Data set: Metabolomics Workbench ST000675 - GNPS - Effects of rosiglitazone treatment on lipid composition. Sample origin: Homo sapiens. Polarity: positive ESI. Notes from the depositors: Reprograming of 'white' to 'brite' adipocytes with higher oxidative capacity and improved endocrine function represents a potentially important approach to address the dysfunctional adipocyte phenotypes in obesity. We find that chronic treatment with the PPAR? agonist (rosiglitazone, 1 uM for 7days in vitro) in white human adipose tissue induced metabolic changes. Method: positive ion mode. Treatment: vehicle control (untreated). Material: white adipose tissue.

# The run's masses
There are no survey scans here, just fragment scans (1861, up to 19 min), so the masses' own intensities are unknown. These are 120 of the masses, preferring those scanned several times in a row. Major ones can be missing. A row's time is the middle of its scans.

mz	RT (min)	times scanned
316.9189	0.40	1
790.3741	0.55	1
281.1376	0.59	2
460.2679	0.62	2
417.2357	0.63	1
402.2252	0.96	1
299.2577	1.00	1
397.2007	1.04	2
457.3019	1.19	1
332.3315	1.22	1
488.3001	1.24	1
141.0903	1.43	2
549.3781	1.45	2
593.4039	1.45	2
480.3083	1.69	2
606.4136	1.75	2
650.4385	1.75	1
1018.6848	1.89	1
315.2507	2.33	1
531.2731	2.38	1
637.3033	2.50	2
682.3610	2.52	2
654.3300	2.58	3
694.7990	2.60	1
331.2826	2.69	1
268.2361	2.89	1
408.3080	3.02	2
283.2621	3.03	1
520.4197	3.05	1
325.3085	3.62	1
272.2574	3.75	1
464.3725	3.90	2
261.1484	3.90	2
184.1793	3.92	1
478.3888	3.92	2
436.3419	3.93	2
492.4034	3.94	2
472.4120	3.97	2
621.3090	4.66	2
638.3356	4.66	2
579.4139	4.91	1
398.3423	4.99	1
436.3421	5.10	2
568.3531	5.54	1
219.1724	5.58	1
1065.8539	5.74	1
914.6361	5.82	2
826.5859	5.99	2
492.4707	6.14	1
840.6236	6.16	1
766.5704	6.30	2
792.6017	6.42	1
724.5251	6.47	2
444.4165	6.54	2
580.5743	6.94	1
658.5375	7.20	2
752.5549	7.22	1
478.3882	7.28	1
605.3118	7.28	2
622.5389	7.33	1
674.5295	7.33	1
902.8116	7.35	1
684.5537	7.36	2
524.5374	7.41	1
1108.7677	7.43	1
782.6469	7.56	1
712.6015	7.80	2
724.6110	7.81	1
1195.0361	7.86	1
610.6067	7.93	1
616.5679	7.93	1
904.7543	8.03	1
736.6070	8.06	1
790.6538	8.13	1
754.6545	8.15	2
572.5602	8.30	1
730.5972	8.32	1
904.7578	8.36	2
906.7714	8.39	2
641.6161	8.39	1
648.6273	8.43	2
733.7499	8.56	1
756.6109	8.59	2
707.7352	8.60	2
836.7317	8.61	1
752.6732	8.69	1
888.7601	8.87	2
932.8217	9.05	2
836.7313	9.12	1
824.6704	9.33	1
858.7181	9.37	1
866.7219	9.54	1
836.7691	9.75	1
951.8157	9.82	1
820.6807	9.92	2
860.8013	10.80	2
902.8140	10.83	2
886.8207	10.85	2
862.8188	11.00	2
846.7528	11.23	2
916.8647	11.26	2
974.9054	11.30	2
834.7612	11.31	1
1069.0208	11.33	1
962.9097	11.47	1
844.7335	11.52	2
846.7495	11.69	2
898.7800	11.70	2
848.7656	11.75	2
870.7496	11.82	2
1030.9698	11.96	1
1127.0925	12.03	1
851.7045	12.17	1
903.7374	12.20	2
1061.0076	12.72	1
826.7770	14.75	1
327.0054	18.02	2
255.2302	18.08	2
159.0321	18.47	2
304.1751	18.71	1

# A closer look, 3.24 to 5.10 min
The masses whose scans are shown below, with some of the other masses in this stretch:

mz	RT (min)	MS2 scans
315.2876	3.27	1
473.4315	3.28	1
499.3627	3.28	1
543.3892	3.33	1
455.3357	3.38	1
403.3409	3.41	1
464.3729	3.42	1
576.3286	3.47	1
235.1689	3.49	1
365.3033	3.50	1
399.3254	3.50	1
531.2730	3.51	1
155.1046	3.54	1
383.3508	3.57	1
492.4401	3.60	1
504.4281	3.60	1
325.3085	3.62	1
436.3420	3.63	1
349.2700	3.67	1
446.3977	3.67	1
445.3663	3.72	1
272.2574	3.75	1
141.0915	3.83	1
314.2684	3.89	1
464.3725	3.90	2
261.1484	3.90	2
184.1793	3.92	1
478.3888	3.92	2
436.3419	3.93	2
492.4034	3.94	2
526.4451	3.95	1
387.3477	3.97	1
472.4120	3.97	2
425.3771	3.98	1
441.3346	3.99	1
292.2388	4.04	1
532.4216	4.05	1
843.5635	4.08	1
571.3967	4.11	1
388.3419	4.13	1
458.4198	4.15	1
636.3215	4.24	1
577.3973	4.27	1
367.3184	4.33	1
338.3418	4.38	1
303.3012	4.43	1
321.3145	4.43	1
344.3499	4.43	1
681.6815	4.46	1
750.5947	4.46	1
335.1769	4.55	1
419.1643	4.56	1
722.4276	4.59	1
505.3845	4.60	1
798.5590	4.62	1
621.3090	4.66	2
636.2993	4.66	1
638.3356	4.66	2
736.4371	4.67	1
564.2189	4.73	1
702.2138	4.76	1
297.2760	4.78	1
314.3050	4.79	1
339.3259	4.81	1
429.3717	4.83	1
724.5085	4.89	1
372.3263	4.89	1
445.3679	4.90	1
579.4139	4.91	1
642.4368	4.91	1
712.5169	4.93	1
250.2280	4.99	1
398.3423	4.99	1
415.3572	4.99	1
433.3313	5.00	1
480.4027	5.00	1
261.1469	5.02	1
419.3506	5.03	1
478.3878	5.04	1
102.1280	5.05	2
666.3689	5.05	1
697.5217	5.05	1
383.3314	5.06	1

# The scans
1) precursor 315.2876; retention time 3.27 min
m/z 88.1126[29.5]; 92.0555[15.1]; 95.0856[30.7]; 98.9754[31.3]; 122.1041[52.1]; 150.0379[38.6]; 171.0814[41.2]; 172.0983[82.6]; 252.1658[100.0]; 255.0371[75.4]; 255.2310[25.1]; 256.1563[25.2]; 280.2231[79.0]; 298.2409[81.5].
Small ions: 95.0856 C7H11+, 88.1126 C5H14N+.

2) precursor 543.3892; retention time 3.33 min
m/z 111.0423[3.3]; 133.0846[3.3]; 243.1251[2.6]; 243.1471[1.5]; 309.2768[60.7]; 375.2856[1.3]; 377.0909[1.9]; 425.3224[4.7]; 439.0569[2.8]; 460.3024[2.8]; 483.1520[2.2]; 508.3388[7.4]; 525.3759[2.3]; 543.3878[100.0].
Formula candidates: C31H51N4O4+ 0.17.

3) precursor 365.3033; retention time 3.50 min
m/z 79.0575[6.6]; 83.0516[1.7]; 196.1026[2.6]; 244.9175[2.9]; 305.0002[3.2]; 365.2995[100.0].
Tentative composition C21H42NaO3+. Another ion of the same compound would help confirm this.

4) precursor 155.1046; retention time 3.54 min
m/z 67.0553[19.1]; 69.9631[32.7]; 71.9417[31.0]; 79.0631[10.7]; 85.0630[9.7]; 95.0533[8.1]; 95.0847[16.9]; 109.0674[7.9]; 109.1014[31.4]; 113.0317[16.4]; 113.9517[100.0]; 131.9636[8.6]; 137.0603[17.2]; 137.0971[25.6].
Losses from the precursor: C2H4O2 to 95.0847.

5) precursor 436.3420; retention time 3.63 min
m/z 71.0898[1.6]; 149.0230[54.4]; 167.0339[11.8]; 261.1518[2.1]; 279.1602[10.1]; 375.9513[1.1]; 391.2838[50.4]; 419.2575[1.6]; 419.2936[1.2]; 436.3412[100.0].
Likely formula C26H42O4 ([M+NH4]+, ion C26H46NO4+). Confidence 0.94.
Peaks:
  m/z 436.3412 C26H46NO4+ precursor
  m/z 391.2838 C24H39O4+ (loss of C2H7N)
  m/z 279.1602 C16H23O4+ (loss of C10H23N)
  m/z 167.0339 C8H7O4+
  m/z 149.0230 C8H5O3+

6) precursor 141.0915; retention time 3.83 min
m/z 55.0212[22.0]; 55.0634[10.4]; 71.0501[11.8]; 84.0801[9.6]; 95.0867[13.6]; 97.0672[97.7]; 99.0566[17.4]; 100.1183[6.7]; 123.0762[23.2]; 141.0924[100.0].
Losses from the precursor: CH2O2 to 95.0867. Small ions: 71.0501 C4H7O+.

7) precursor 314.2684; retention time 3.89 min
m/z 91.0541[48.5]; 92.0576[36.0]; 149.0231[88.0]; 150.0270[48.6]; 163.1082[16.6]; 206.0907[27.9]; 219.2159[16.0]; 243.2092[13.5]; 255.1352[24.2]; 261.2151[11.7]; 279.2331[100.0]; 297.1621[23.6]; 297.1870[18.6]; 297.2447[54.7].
Losses from the precursor: H2O + NH3 to 279.2331. Small ions: 91.0541 C7H7+.

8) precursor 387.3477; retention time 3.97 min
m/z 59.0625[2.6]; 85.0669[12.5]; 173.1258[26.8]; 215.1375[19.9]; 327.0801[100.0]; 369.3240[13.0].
Tentative composition C23H47O4+. A better scan would help confirm this. Some main peaks are unassigned, so the spectrum may be mixed.

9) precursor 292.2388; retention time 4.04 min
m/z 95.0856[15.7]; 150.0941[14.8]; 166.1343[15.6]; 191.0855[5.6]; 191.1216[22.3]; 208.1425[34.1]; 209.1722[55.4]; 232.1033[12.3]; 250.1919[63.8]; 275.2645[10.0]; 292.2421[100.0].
Losses from the precursor: C3H6 to 250.1919. Small ions: 95.0856 C7H11+.

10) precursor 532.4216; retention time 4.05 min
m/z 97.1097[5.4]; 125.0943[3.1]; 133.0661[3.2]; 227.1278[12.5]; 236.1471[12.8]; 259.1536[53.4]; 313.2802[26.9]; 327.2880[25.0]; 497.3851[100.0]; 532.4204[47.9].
Losses from the precursor: H2O + NH3 to 497.3851. Formula candidates: C29H58NO7+ 0.20.

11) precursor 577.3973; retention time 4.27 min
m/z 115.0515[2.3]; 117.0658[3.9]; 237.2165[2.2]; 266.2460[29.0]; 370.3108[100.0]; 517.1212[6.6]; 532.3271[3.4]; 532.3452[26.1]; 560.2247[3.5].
Formula candidates: C36H53N2O4+ 0.17.

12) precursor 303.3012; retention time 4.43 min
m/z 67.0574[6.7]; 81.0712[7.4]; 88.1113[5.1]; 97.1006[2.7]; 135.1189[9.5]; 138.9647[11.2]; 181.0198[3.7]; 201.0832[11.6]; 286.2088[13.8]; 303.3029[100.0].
Tentative composition C22H39+. Another ion of the same compound would help confirm this.

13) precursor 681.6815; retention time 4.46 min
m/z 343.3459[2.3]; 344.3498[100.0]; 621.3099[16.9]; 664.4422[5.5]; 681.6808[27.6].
Formula candidates: C43H89N2O3+ 0.38.

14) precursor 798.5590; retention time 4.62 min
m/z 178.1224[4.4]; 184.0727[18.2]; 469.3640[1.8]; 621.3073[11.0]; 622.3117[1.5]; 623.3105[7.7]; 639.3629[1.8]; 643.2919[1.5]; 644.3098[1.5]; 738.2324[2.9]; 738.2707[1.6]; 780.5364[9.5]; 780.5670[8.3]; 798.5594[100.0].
Likely formula C44H80NO9P ([M+H]+, ion C44H81NO9P+).

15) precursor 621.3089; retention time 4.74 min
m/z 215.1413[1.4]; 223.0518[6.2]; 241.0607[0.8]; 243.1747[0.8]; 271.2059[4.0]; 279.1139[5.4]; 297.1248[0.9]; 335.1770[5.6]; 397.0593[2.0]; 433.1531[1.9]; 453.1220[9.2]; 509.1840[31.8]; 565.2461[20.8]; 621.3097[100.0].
Likely formula C33H50O7P2 ([M+H]+, ion C33H51O7P2+). Confidence 0.94. Class: Benzene and substituted derivatives.
Peaks:
  m/z 621.3097 C33H51O7P2+ precursor
  m/z 565.2461 C29H43O7P2+ (loss of C4H8)
  m/z 509.1840 C25H35O7P2+ (loss of C8H16)
  m/z 453.1220 C21H27O7P2+ (loss of C12H24)
  m/z 433.1531 C19H31O7P2+ (loss of C14H20)
  m/z 397.0593 C17H19O7P2+
  m/z 271.2059 C19H27O+
  m/z 223.0518 C11H12O3P+
  m/z 215.1413 C15H19O+

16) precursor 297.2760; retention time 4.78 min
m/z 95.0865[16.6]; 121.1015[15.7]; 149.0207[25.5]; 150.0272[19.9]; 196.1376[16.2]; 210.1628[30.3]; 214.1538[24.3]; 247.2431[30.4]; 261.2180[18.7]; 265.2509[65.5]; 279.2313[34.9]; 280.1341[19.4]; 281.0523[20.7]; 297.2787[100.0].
Losses from the precursor: CH4O to 265.2509. Small ions: 95.0865 C7H11+.

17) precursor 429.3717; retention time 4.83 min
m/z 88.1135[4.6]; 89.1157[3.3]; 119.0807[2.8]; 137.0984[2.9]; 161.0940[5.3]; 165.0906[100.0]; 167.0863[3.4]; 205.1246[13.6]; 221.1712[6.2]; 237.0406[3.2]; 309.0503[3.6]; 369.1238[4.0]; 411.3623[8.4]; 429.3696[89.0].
Tentative composition C29H49O2+. A better scan would help confirm this. Confidence 0.88.
Peaks:
  m/z 429.3696 C29H49O2+ precursor
  m/z 411.3623 C29H47O+ (loss of H2O)
  m/z 165.0906 C10H13O2+

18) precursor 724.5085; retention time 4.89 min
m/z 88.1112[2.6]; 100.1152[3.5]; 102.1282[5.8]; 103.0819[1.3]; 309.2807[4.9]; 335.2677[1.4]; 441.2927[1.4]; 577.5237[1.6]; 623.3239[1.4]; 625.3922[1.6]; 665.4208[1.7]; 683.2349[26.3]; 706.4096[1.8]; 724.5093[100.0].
Small ions: 102.1282 C6H16N+, 88.1112 C5H14N+.

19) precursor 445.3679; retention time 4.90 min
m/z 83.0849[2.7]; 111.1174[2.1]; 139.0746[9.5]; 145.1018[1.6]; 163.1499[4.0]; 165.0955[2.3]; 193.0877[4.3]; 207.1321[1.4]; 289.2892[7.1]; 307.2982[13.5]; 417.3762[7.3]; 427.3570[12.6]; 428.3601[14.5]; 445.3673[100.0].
Tentative composition C29H49O3+. Confidence 0.75.
Peaks:
  m/z 445.3673 C29H49O3+ precursor
  m/z 427.3570 C29H47O2+ (loss of H2O)
  m/z 307.2982 C21H39O+ (loss of C8H10O2)
  m/z 289.2892 C21H37+ (loss of C8H12O3)
  m/z 145.1018 C11H13+
  m/z 139.0746 C8H11O2+
  m/z 111.1174 C8H15+
  m/z 83.0849 C6H11+
Ranked candidates for C29H48O3 [M+H]+:
  7% Cc1c(C)c2c(c(C)c1O)CC(=O)C(C)(CCCC(C)CCCC(C)CCCC(C)C)O2
  6% Cc1c(C)c2c(c(C=O)c1O)CCC(C)(CCCC(C)CCCC(C)CCCC(C)C)O2
  4% Cc1c(C)c2c(c(C)c1O)C(=O)CC(C)(CCCC(C)CCCC(C)CCCC(C)C)O2
  83% none of these

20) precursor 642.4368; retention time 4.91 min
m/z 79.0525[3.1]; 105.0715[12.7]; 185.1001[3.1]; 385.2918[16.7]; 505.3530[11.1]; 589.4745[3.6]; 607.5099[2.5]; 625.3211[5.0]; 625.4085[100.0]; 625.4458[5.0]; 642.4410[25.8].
Tentative composition C38H60NO7+. Confidence 0.51.
Peaks:
  m/z 642.4410 C38H60NO7+ precursor
  m/z 625.4085 C38H57O7+ (loss of NH3)
  m/z 505.3530 C30H49O6+ (loss of C8H11NO)
  m/z 385.2918 C22H41O5+
Ranked candidates for C38H56O7 [M+NH4]+:
  10% CCCCCCCCCCCCCCCC(=O)OCC(O)C1OC(c2ccc(C)cc2)OC2COC(c3ccc(C)cc3)OC21 (in silico)
  90% none of these

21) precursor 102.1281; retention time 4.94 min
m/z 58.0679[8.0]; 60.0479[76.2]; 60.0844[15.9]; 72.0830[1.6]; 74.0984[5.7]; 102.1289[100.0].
Tentative composition C6H16N+.

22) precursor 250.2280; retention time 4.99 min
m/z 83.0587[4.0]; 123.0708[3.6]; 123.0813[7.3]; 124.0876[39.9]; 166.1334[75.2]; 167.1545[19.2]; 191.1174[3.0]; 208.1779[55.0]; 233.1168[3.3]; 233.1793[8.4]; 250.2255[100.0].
Small ions: 167.1545 C10H19N2+.

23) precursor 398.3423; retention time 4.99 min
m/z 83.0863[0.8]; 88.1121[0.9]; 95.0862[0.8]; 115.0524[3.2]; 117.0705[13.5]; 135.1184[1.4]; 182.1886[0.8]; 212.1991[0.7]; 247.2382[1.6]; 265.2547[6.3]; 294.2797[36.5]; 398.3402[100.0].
Likely formula C27H43NO ([M+H]+, ion C27H44NO+). Confidence 0.72.
Peaks:
  m/z 398.3402 C27H44NO+ precursor
  m/z 294.2797 C19H36NO+ (loss of C8H8)
  m/z 117.0705 C9H9+
Ranked candidates for C27H43NO [M+H]+:
  13% N-[(4-ethenylphenyl)methyl]octadec-9-enamide, C=Cc1ccc(CNC(=O)CCCCCCCC=CCCCCCCCC)cc1
  3% CCCCCCCCC=CCCCCCCCC(=O)NCC=Cc1ccccc1 (in silico)
  84% none of these

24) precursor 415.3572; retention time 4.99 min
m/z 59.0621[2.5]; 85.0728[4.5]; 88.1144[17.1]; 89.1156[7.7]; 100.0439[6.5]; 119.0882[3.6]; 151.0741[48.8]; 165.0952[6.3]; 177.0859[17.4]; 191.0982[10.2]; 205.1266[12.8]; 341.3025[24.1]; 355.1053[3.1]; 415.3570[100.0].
Composition C28H47O2+; not identified further. A better scan would help confirm this.

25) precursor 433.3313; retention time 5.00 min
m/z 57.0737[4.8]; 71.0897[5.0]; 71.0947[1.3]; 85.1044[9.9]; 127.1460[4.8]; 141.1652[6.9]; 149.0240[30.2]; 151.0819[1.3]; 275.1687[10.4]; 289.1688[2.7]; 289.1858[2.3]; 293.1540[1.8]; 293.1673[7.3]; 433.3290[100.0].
Composition C27H45O4+; not identified further. A better scan would help confirm this.

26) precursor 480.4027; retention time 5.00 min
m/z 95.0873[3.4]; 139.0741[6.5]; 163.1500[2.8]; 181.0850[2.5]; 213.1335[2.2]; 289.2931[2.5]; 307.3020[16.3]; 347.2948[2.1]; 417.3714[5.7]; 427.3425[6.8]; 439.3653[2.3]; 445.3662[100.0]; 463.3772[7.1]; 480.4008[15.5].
Likely formula C29H50O4 ([M+NH4]+, ion C29H54NO4+). Confidence 0.80.
Peaks:
  m/z 480.4008 C29H54NO4+ precursor
  m/z 463.3772 C29H51O4+ (loss of NH3)
  m/z 445.3662 C29H49O3+ (loss of H2O + NH3)
  m/z 417.3714 C28H49O2+ (loss of CH5NO2)
  m/z 139.0741 C8H11O2+
Ranked candidates for C29H50O4 [M+NH4]+:
  19% Alpha-Tocospiro A, CC(=O)C1(O)C(C)=C(C)C(=O)C12CCC(C)(CCCC(C)CCCC(C)CCCC(C)C)O2
  12% CC1=C(C)C(=O)C2(CCC(C)(O)CCCC(C)CCCC(C)CCCC(C)C)OC2(C)C1=O
  7% CC(=O)C12OC(C)(CCCC(C)CCCC(C)CCCC(C)C)CCC1(O)C(=O)C(C)=C2C
  62% none of these

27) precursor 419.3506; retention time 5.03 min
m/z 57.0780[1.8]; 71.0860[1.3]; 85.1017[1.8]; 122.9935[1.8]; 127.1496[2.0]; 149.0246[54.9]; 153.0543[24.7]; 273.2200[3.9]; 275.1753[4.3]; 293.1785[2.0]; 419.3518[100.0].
Tentative composition C27H47O3+. This spectrum alone may not be enough to confirm it.

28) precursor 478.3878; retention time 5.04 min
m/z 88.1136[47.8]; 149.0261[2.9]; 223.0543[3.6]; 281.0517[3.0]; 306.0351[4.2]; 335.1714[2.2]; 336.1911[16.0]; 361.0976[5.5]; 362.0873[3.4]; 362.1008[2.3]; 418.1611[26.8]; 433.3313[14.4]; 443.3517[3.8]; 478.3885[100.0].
Tentative composition C29H52NO4+.

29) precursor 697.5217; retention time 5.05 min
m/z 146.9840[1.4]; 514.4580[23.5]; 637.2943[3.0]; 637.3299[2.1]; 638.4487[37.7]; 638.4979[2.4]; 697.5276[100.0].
[M+Na]+ of SM 32:1;O2, C37H75N2O6P. Confidence 0.95.
Peaks:
  m/z 697.5276 C37H75N2NaO6P+ precursor
  m/z 638.4487 C34H66NNaO6P+ (loss of C3H9N)

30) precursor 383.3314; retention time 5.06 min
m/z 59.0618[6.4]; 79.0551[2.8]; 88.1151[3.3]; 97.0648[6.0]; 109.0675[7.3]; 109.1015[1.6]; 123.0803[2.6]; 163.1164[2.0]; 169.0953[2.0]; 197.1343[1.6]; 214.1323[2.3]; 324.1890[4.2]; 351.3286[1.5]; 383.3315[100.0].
Small ions: 109.1015 C8H13+, 79.0551 C6H7+.

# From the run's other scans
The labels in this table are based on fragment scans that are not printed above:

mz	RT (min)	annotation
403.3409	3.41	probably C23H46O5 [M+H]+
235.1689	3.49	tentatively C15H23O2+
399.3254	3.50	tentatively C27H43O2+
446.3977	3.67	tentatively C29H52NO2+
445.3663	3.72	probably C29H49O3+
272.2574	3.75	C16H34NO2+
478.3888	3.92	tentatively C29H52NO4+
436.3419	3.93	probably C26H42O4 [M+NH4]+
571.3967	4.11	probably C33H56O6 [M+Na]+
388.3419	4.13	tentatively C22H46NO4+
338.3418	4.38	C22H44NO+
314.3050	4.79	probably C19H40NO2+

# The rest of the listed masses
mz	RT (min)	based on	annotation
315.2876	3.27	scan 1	no label
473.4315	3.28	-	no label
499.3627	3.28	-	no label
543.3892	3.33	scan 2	no label
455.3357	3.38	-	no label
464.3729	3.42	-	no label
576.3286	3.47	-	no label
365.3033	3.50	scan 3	tentatively C21H42NaO3+
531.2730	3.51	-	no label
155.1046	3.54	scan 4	no label
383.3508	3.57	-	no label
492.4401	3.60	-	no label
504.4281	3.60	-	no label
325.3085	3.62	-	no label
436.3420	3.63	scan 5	probably C26H42O4 [M+NH4]+
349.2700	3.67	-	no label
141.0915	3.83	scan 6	no label
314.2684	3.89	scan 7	no label
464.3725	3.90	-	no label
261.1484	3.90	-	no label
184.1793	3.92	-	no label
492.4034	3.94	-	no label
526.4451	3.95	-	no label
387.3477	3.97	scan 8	tentatively C23H47O4+ (the spectrum may be mixed)
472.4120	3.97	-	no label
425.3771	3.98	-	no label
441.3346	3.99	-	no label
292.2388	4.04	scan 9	no label
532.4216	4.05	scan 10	no label
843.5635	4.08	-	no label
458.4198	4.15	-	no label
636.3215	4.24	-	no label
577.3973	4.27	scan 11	no label
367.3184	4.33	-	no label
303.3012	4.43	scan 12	tentatively C22H39+
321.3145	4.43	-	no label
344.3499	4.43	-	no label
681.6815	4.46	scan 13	no label
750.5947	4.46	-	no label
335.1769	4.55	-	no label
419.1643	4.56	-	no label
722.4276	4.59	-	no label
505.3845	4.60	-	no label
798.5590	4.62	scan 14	probably C44H80NO9P [M+H]+
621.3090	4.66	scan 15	probably C33H50O7P2 [M+H]+
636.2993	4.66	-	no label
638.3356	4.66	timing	probably [M+NH4]+ of the molecule that gives 621.3090 (C33H50O7P2)
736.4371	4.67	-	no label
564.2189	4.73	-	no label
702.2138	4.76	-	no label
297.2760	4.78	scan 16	no label
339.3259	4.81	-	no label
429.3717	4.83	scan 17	tentatively C29H49O2+
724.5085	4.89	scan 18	no label
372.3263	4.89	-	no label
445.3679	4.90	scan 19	tentatively C29H49O3+
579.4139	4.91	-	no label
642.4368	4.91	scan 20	tentatively C38H60NO7+
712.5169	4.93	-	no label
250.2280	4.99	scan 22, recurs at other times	no label (perhaps background, or a peak's tail)
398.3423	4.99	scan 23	probably C27H43NO [M+H]+
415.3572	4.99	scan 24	probably C28H47O2+
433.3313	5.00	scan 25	probably C27H45O4+
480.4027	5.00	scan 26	probably C29H50O4 [M+NH4]+
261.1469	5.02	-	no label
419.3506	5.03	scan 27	tentatively C27H47O3+
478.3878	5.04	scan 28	tentatively C29H52NO4+
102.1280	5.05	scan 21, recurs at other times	tentatively C6H16N+ (perhaps background, or a peak's tail)
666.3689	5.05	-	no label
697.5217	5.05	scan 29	SM 32:1;O2, C37H75N2O6P [M+Na]+
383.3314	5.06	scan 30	no label

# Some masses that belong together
- At 4.66 min, 2 masses probably come from one molecule, C33H50O7P2: 621.3090 [M+H]+ and 638.3356 [M+NH4]+.